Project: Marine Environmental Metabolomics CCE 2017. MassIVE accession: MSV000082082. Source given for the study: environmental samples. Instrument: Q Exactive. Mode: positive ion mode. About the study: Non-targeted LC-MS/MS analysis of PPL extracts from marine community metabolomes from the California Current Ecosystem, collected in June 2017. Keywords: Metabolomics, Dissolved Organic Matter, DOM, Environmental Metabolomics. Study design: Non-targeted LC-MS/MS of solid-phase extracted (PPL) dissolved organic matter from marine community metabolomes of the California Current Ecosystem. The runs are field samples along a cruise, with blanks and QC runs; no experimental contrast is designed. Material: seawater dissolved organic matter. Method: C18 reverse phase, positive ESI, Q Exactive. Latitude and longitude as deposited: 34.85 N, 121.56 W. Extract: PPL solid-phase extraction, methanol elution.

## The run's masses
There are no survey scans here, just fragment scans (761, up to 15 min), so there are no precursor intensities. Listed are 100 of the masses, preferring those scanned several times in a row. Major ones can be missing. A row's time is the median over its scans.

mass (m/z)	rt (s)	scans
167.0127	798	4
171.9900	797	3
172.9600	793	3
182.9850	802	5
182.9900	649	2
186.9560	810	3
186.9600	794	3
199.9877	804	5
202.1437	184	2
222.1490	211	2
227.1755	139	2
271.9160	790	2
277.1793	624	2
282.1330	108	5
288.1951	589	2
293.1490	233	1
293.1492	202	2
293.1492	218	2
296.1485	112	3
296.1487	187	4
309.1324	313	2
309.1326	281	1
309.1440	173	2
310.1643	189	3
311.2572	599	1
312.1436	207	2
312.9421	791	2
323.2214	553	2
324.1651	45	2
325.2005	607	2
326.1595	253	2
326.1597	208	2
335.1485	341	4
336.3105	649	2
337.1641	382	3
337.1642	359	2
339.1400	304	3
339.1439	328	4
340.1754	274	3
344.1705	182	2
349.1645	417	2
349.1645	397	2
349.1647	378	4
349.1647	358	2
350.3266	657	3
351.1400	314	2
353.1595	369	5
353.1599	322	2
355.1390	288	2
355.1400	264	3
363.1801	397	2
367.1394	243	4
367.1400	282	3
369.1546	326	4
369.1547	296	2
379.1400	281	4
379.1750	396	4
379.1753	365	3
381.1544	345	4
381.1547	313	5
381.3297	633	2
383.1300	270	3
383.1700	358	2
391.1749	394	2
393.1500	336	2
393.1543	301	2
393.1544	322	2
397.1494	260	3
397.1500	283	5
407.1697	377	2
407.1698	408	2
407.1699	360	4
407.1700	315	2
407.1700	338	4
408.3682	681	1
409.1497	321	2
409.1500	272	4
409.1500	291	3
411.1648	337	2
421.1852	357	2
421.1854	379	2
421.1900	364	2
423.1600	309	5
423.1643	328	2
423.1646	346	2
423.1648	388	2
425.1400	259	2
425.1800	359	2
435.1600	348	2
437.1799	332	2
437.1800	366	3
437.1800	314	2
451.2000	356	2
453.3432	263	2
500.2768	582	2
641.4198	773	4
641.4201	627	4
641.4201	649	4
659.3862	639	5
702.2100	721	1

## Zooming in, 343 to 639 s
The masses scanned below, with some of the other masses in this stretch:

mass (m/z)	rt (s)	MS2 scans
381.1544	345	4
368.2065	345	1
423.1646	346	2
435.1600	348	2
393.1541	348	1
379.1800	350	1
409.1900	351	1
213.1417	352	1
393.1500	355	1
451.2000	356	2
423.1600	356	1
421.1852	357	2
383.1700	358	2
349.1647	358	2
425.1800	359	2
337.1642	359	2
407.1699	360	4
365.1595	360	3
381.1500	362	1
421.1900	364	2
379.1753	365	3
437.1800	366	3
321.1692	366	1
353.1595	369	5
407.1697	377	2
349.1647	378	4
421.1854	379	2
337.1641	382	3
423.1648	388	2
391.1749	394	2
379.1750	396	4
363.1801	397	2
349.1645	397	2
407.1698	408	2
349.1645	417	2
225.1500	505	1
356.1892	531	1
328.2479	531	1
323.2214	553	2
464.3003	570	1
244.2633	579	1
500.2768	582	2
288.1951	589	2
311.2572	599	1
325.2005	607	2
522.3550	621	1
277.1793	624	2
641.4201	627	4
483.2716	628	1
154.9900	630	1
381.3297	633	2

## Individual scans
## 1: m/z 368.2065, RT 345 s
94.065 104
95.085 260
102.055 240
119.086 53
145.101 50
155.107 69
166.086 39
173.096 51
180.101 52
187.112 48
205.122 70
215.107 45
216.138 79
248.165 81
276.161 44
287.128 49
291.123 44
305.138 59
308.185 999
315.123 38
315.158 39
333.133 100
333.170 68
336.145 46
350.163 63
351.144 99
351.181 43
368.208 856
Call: Likely formula C19H29NO6 ([M+H]+, ion C19H30NO6+). (p = 0.79).
Peak formulas, by exact mass:
  m/z 94.065 C6H8N+
  m/z 95.085 C7H11+
  m/z 102.055 C4H8NO2+
  m/z 119.086 C9H11+
  m/z 145.101 C11H13+
  m/z 155.107 C9H15O2+
  m/z 173.096 C12H13O+
  m/z 180.101 C10H14NO2+
  m/z 187.112 C13H15O+
  m/z 205.122 C13H17O2+
  m/z 216.138 C14H18NO+
  m/z 248.165 C15H22NO2+
  m/z 287.128 C17H19O4+
  m/z 291.123 C16H19O5+
  m/z 305.138 C17H21O5+
  m/z 308.185 C17H26NO4+ (C2H4O2 lost)
  m/z 333.170 C19H25O5+ (H2O + NH3 lost)
  m/z 351.181 C19H27O6+ (NH3 lost)
  m/z 368.208 C19H30NO6+ precursor

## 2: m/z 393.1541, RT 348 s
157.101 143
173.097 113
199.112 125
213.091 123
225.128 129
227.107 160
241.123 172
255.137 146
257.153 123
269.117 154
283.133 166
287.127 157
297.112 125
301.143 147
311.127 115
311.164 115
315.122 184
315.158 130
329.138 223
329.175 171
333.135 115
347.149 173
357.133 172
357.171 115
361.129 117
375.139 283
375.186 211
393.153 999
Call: Likely formula C20H24O8 ([M+H]+, ion C20H25O8+). (p = 0.88).
Peak formulas, by exact mass:
  m/z 157.101 C12H13+
  m/z 173.097 C12H13O+
  m/z 199.112 C14H15O+
  m/z 213.091 C14H13O2+
  m/z 225.128 C16H17O+
  m/z 227.107 C15H15O2+
  m/z 241.123 C16H17O2+
  m/z 255.137 C17H19O2+
  m/z 257.153 C17H21O2+
  m/z 269.117 C17H17O3+
  m/z 283.133 C18H19O3+
  m/z 287.127 C17H19O4+
  m/z 297.112 C18H17O4+
  m/z 301.143 C18H21O4+ (C2H4O4 lost)
  m/z 311.127 C19H19O4+
  m/z 315.122 C18H19O5+ (C2H6O3 lost)
  m/z 315.158 C19H23O4+ (CH2O4 lost)
  m/z 329.138 C19H21O5+ (CH2O2 + H2O lost)
  m/z 347.149 C19H23O6+ (CH2O2 lost)
  m/z 357.133 C20H21O6+ (2 H2O lost)
  m/z 361.129 C19H21O7+ (CH4O lost)
  m/z 393.153 C20H25O8+ precursor

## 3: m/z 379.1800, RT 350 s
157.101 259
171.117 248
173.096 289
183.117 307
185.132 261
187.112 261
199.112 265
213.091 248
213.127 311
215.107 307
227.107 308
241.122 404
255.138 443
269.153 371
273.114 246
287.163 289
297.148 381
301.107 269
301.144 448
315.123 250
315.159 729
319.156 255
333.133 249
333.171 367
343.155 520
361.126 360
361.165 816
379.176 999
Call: Reads as calcium adduct ion (CaC16H34NO4Cl+). (p = 0.53)

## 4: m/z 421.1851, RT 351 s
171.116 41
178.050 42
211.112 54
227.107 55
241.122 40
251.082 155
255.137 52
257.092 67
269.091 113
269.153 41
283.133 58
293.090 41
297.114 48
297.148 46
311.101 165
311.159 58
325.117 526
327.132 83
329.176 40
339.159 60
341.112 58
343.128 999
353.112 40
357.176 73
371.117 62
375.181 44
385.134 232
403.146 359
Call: The ion is C22H29O8+. This scan alone may not settle the call. Some main peaks are unassigned, so the spectrum may be mixed.

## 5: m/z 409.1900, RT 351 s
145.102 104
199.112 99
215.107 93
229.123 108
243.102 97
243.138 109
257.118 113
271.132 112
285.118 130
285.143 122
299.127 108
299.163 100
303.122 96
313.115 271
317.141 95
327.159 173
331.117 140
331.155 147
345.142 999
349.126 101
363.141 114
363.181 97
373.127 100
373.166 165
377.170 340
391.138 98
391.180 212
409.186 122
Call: Reads as calcium adduct ion (CaC17H36NO5Cl+). This scan alone may not settle the call. (p = 0.69)

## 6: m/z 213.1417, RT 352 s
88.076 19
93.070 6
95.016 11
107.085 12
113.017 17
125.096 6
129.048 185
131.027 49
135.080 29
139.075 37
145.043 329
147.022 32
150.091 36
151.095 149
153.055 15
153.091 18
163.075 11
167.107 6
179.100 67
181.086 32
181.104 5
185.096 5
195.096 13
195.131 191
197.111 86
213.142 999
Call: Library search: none. No confident formula. Precursor loses H2O to 195.131.

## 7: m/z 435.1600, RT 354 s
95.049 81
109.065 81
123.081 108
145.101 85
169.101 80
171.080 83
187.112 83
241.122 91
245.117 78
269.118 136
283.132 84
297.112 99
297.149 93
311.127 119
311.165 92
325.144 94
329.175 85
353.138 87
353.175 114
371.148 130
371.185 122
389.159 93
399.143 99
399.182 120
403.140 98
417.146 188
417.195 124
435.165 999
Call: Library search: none. No confident formula. Low-mass fragments fit 169.101 C13H13+, 145.101 C11H13+, 123.081 C8H11O+, 109.065 C7H9O+, 95.049 C6H7O+.

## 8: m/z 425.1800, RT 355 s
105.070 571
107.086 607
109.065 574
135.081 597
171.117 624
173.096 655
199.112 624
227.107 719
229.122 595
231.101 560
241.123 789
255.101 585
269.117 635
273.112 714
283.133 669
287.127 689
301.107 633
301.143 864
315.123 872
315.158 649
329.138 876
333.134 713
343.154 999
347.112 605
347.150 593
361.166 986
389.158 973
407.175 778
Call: Ion formula probably C21H29O9+. (p = 0.77).
Peak formulas, by exact mass:
  m/z 105.070 C8H9+
  m/z 107.086 C8H11+
  m/z 109.065 C7H9O+
  m/z 135.081 C9H11O+
  m/z 171.117 C13H15+
  m/z 173.096 C12H13O+
  m/z 199.112 C14H15O+
  m/z 227.107 C15H15O2+
  m/z 229.122 C15H17O2+
  m/z 231.101 C14H15O3+
  m/z 241.123 C16H17O2+
  m/z 273.112 C16H17O4+
  m/z 283.133 C18H19O3+
  m/z 287.127 C17H19O4+
  m/z 301.143 C18H21O4+
  m/z 315.123 C18H19O5+
  m/z 315.158 C19H23O4+
  m/z 329.138 C19H21O5+
  m/z 333.134 C18H21O6+ (C3H8O3 lost)
  m/z 343.154 C20H23O5+
  m/z 347.112 C18H19O7+
  m/z 347.150 C19H23O6+ (C2H6O3 lost)

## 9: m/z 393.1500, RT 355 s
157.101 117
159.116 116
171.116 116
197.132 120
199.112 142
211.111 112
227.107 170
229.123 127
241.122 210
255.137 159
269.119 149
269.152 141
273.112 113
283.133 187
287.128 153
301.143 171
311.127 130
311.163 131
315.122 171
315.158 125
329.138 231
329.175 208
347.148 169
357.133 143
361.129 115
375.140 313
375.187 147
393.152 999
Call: Reads as calcium adduct ion (CaC15H31NO6S+). (p = 0.73)

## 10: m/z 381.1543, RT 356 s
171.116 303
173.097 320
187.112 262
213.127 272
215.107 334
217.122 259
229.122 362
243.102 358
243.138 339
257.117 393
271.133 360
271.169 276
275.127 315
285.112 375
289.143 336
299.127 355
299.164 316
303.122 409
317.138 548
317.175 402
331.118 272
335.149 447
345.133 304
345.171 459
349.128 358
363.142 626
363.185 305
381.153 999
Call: Likely formula C19H24O8 ([M+H]+, ion C19H25O8+). (p = 0.92).
Peak formulas, by exact mass:
  m/z 171.116 C13H15+
  m/z 173.097 C12H13O+
  m/z 187.112 C13H15O+
  m/z 213.127 C15H17O+
  m/z 215.107 C14H15O2+
  m/z 217.122 C14H17O2+
  m/z 229.122 C15H17O2+
  m/z 243.102 C15H15O3+
  m/z 243.138 C16H19O2+
  m/z 257.117 C16H17O3+
  m/z 271.133 C17H19O3+
  m/z 275.127 C16H19O4+
  m/z 285.112 C17H17O4+
  m/z 289.143 C17H21O4+ (C2H4O4 lost)
  m/z 299.127 C18H19O4+
  m/z 303.122 C17H19O5+ (C2H6O3 lost)
  m/z 317.138 C18H21O5+ (CH2O2 + H2O lost)
  m/z 331.118 C18H19O6+
  m/z 335.149 C18H23O6+ (CH2O2 lost)
  m/z 345.133 C19H21O6+ (2 H2O lost)
  m/z 349.128 C18H21O7+ (CH4O lost)
  m/z 381.153 C19H25O8+ precursor

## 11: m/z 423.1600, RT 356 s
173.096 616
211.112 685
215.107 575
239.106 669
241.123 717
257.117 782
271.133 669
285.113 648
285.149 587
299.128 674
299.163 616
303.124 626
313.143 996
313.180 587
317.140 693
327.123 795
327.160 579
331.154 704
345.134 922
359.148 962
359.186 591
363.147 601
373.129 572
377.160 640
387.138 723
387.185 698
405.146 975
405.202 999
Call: Reads as calcium adduct ion (CaC16H33NO7S+). (p = 0.60)

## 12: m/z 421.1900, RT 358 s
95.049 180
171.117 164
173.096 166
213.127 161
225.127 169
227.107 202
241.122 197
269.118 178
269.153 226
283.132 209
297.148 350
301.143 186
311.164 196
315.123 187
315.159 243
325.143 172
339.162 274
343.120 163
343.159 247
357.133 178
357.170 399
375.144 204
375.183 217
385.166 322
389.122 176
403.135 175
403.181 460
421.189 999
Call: Reads as calcium adduct ion (CaC18H36NO5Cl+). (p = 0.56)

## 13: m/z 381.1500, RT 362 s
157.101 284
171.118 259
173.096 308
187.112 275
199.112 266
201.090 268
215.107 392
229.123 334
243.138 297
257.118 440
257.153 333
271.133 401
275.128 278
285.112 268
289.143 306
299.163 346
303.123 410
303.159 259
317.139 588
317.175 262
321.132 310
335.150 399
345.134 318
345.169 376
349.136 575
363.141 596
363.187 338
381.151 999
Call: Reads as calcium adduct ion (CaC14H31NO6S+). (p = 0.60)

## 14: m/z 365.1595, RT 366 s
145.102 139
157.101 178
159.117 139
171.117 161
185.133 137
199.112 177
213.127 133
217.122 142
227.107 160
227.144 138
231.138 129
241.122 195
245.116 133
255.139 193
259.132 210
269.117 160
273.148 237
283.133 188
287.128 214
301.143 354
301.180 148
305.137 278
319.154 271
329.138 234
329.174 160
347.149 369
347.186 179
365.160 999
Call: Likely formula C19H24O7 ([M+H]+, ion C19H25O7+). (p = 0.88).
Peak formulas, by exact mass:
  m/z 145.102 C11H13+
  m/z 157.101 C12H13+
  m/z 159.117 C12H15+
  m/z 171.117 C13H15+
  m/z 185.133 C14H17+
  m/z 199.112 C14H15O+
  m/z 213.127 C15H17O+
  m/z 217.122 C14H17O2+
  m/z 227.107 C15H15O2+
  m/z 227.144 C16H19O+
  m/z 231.138 C15H19O2+
  m/z 241.122 C16H17O2+
  m/z 255.139 C17H19O2+
  m/z 259.132 C16H19O3+
  m/z 269.117 C17H17O3+
  m/z 273.148 C17H21O3+ (C2H4O4 lost)
  m/z 283.133 C18H19O3+
  m/z 287.128 C17H19O4+ (C2H6O3 lost)
  m/z 301.143 C18H21O4+ (CH2O2 + H2O lost)
  m/z 319.154 C18H23O5+ (CH2O2 lost)
  m/z 329.138 C19H21O5+ (2 H2O lost)
  m/z 347.149 C19H23O6+ (H2O lost)
  m/z 365.160 C19H25O7+ precursor

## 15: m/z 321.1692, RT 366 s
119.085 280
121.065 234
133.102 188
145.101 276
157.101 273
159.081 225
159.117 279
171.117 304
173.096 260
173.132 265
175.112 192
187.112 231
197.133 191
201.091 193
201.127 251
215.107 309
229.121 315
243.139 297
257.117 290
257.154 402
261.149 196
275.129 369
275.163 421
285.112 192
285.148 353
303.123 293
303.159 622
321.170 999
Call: Likely formula C18H24O5 ([M+H]+, ion C18H25O5+). (p = 0.88).
Peak formulas, by exact mass:
  m/z 119.085 C9H11+
  m/z 121.065 C8H9O+
  m/z 133.102 C10H13+
  m/z 145.101 C11H13+
  m/z 157.101 C12H13+
  m/z 159.081 C11H11O+
  m/z 159.117 C12H15+
  m/z 171.117 C13H15+
  m/z 173.096 C12H13O+
  m/z 173.132 C13H17+
  m/z 175.112 C12H15O+
  m/z 187.112 C13H15O+
  m/z 197.133 C15H17+
  m/z 201.091 C13H13O2+
  m/z 201.127 C14H17O+
  m/z 215.107 C14H15O2+
  m/z 243.139 C16H19O2+ (C2H6O3 lost)
  m/z 257.117 C16H17O3+
  m/z 257.154 C17H21O2+ (CH2O2 + H2O lost)
  m/z 261.149 C16H21O3+ (C2H4O2 lost)
  m/z 285.148 C18H21O3+ (2 H2O lost)
  m/z 303.159 C18H23O4+ (H2O lost)
  m/z 321.170 C18H25O5+ precursor

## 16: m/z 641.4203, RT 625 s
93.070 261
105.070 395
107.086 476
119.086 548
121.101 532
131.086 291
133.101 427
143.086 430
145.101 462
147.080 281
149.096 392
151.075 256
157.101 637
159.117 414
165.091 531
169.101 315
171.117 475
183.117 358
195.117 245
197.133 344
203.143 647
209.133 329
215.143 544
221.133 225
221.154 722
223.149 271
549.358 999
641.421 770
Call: The ion is C42H57O5+. (p = 0.95). Class: Prenol lipids.
Structure candidates for C42H58O6 [M+H-H2O]+, most likely first:
  0.23 Fucoxanthin, CC(=O)OC1CC(C)(C)C(=C=CC(C)=CC=CC(C)=CC=CC=C(C)C=CC=C(C)C(=O)CC23OC2(C)CC(O)CC3(C)C)C(C)(O)C1
  0.77 not listed
Peak formulas, by exact mass:
  m/z 93.070 C7H9+
  m/z 105.070 C8H9+
  m/z 107.086 C8H11+
  m/z 119.086 C9H11+
  m/z 121.101 C9H13+
  m/z 131.086 C10H11+
  m/z 133.101 C10H13+
  m/z 143.086 C11H11+
  m/z 145.101 C11H13+
  m/z 147.080 C10H11O+
  m/z 149.096 C10H13O+
  m/z 151.075 C9H11O2+
  m/z 157.101 C12H13+
  m/z 159.117 C12H15+
  m/z 165.091 C10H13O2+
  m/z 169.101 C13H13+
  m/z 171.117 C13H15+
  m/z 183.117 C14H15+
  m/z 195.117 C15H15+
  m/z 197.133 C15H17+
  m/z 203.143 C14H19O+
  m/z 209.133 C16H17+
  m/z 215.143 C15H19O+
  m/z 221.133 C17H17+
  m/z 221.154 C14H21O2+
  m/z 223.149 C17H19+
  m/z 549.358 C35H49O5+ (C7H8 lost)
  m/z 641.421 C42H57O5+ precursor

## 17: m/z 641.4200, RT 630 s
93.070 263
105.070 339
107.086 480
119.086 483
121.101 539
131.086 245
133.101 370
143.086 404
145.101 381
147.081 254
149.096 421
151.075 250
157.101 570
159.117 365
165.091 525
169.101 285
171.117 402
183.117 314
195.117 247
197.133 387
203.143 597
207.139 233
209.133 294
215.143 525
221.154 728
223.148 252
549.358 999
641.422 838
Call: The ion is C42H57O5+. (p = 0.95). Class: Prenol lipids.
Structure candidates for C42H58O6 [M+H-H2O]+, most likely first:
  0.23 Fucoxanthin, CC(=O)OC1CC(C)(C)C(=C=CC(C)=CC=CC(C)=CC=CC=C(C)C=CC=C(C)C(=O)CC23OC2(C)CC(O)CC3(C)C)C(C)(O)C1
  0.77 not listed
Peak formulas, by exact mass:
  m/z 93.070 C7H9+
  m/z 105.070 C8H9+
  m/z 107.086 C8H11+
  m/z 119.086 C9H11+
  m/z 121.101 C9H13+
  m/z 131.086 C10H11+
  m/z 133.101 C10H13+
  m/z 143.086 C11H11+
  m/z 145.101 C11H13+
  m/z 147.081 C10H11O+
  m/z 149.096 C10H13O+
  m/z 151.075 C9H11O2+
  m/z 157.101 C12H13+
  m/z 159.117 C12H15+
  m/z 165.091 C10H13O2+
  m/z 169.101 C13H13+
  m/z 171.117 C13H15+
  m/z 183.117 C14H15+
  m/z 195.117 C15H15+
  m/z 197.133 C15H17+
  m/z 203.143 C14H19O+
  m/z 207.139 C13H19O2+
  m/z 209.133 C16H17+
  m/z 215.143 C15H19O+
  m/z 221.154 C14H21O2+
  m/z 223.148 C17H19+
  m/z 549.358 C35H49O5+ (C7H8 lost)
  m/z 641.422 C42H57O5+ precursor

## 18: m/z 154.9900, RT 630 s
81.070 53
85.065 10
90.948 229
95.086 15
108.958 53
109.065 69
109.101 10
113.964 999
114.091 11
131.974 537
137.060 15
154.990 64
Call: Reads as iron adduct ion (FeC4H7N2O+). (p = 0.92)

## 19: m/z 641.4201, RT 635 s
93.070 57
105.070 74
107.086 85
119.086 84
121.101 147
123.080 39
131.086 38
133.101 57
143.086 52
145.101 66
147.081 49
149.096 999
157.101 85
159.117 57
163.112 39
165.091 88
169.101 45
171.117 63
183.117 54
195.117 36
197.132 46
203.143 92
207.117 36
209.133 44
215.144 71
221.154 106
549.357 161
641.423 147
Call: The ion is C42H57O5+. (p = 0.95).
Structure candidates for C42H58O6 [M+H-H2O]+, most likely first:
  0.23 Fucoxanthin, CC(=O)OC1CC(C)(C)C(=C=CC(C)=CC=CC(C)=CC=CC=C(C)C=CC=C(C)C(=O)CC23OC2(C)CC(O)CC3(C)C)C(C)(O)C1
  0.77 not listed
Peak formulas, by exact mass:
  m/z 93.070 C7H9+
  m/z 105.070 C8H9+
  m/z 107.086 C8H11+
  m/z 119.086 C9H11+
  m/z 121.101 C9H13+
  m/z 133.101 C10H13+
  m/z 143.086 C11H11+
  m/z 145.101 C11H13+
  m/z 147.081 C10H11O+
  m/z 149.096 C10H13O+
  m/z 157.101 C12H13+
  m/z 159.117 C12H15+
  m/z 165.091 C10H13O2+
  m/z 169.101 C13H13+
  m/z 171.117 C13H15+
  m/z 183.117 C14H15+
  m/z 197.132 C15H17+
  m/z 203.143 C14H19O+
  m/z 209.133 C16H17+
  m/z 215.144 C15H19O+
  m/z 221.154 C14H21O2+
  m/z 549.357 C35H49O5+ (C7H8 lost)
  m/z 641.423 C42H57O5+ precursor

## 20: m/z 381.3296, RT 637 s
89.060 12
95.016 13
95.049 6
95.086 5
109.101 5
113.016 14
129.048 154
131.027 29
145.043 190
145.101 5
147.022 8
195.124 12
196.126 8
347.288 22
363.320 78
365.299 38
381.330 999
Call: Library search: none. No confident formula. Precursor loses H2O to 363.320. Low-mass fragments fit 89.060 C4H9O2+.

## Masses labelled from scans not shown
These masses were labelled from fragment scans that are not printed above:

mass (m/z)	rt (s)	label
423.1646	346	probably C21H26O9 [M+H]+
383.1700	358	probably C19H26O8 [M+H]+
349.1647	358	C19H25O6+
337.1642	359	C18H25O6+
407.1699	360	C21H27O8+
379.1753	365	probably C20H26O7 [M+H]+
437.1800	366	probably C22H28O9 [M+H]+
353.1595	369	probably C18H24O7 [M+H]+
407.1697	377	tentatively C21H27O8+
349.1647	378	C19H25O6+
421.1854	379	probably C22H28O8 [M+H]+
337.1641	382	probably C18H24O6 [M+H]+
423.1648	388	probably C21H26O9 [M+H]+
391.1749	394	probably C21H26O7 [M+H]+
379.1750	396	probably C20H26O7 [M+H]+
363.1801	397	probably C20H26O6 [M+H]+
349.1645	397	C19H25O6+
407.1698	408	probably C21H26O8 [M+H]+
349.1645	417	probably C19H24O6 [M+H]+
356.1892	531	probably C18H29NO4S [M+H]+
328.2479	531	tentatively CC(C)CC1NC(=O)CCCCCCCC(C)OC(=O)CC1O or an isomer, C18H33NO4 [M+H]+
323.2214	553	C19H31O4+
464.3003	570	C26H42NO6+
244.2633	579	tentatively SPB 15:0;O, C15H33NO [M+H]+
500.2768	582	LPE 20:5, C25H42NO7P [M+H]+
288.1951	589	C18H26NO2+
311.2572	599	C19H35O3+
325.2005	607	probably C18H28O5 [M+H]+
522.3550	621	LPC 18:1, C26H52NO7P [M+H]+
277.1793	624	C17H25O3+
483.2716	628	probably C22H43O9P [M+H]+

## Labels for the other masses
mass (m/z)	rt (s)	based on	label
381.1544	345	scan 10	probably C19H24O8 [M+H]+
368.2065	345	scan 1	probably C19H29NO6 [M+H]+
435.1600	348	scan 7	unlabelled
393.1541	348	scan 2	probably C20H24O8 [M+H]+
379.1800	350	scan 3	probably a calcium adduct ion
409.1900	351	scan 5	probably a calcium adduct ion
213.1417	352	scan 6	unlabelled
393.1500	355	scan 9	probably a calcium adduct ion
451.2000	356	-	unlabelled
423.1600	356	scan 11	probably a calcium adduct ion
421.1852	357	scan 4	probably C22H29O8+ (the spectrum may be mixed)
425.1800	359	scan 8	tentatively C21H29O9+
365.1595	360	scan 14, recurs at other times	probably C19H24O7 [M+H]+ (perhaps background, or a peak's tail)
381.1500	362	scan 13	probably a calcium adduct ion
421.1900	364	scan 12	probably a calcium adduct ion
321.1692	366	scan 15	probably C18H24O5 [M+H]+
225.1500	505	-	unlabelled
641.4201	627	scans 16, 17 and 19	C42H57O5+
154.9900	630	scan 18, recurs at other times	probably an iron adduct ion (perhaps background, or a peak's tail)
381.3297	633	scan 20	unlabelled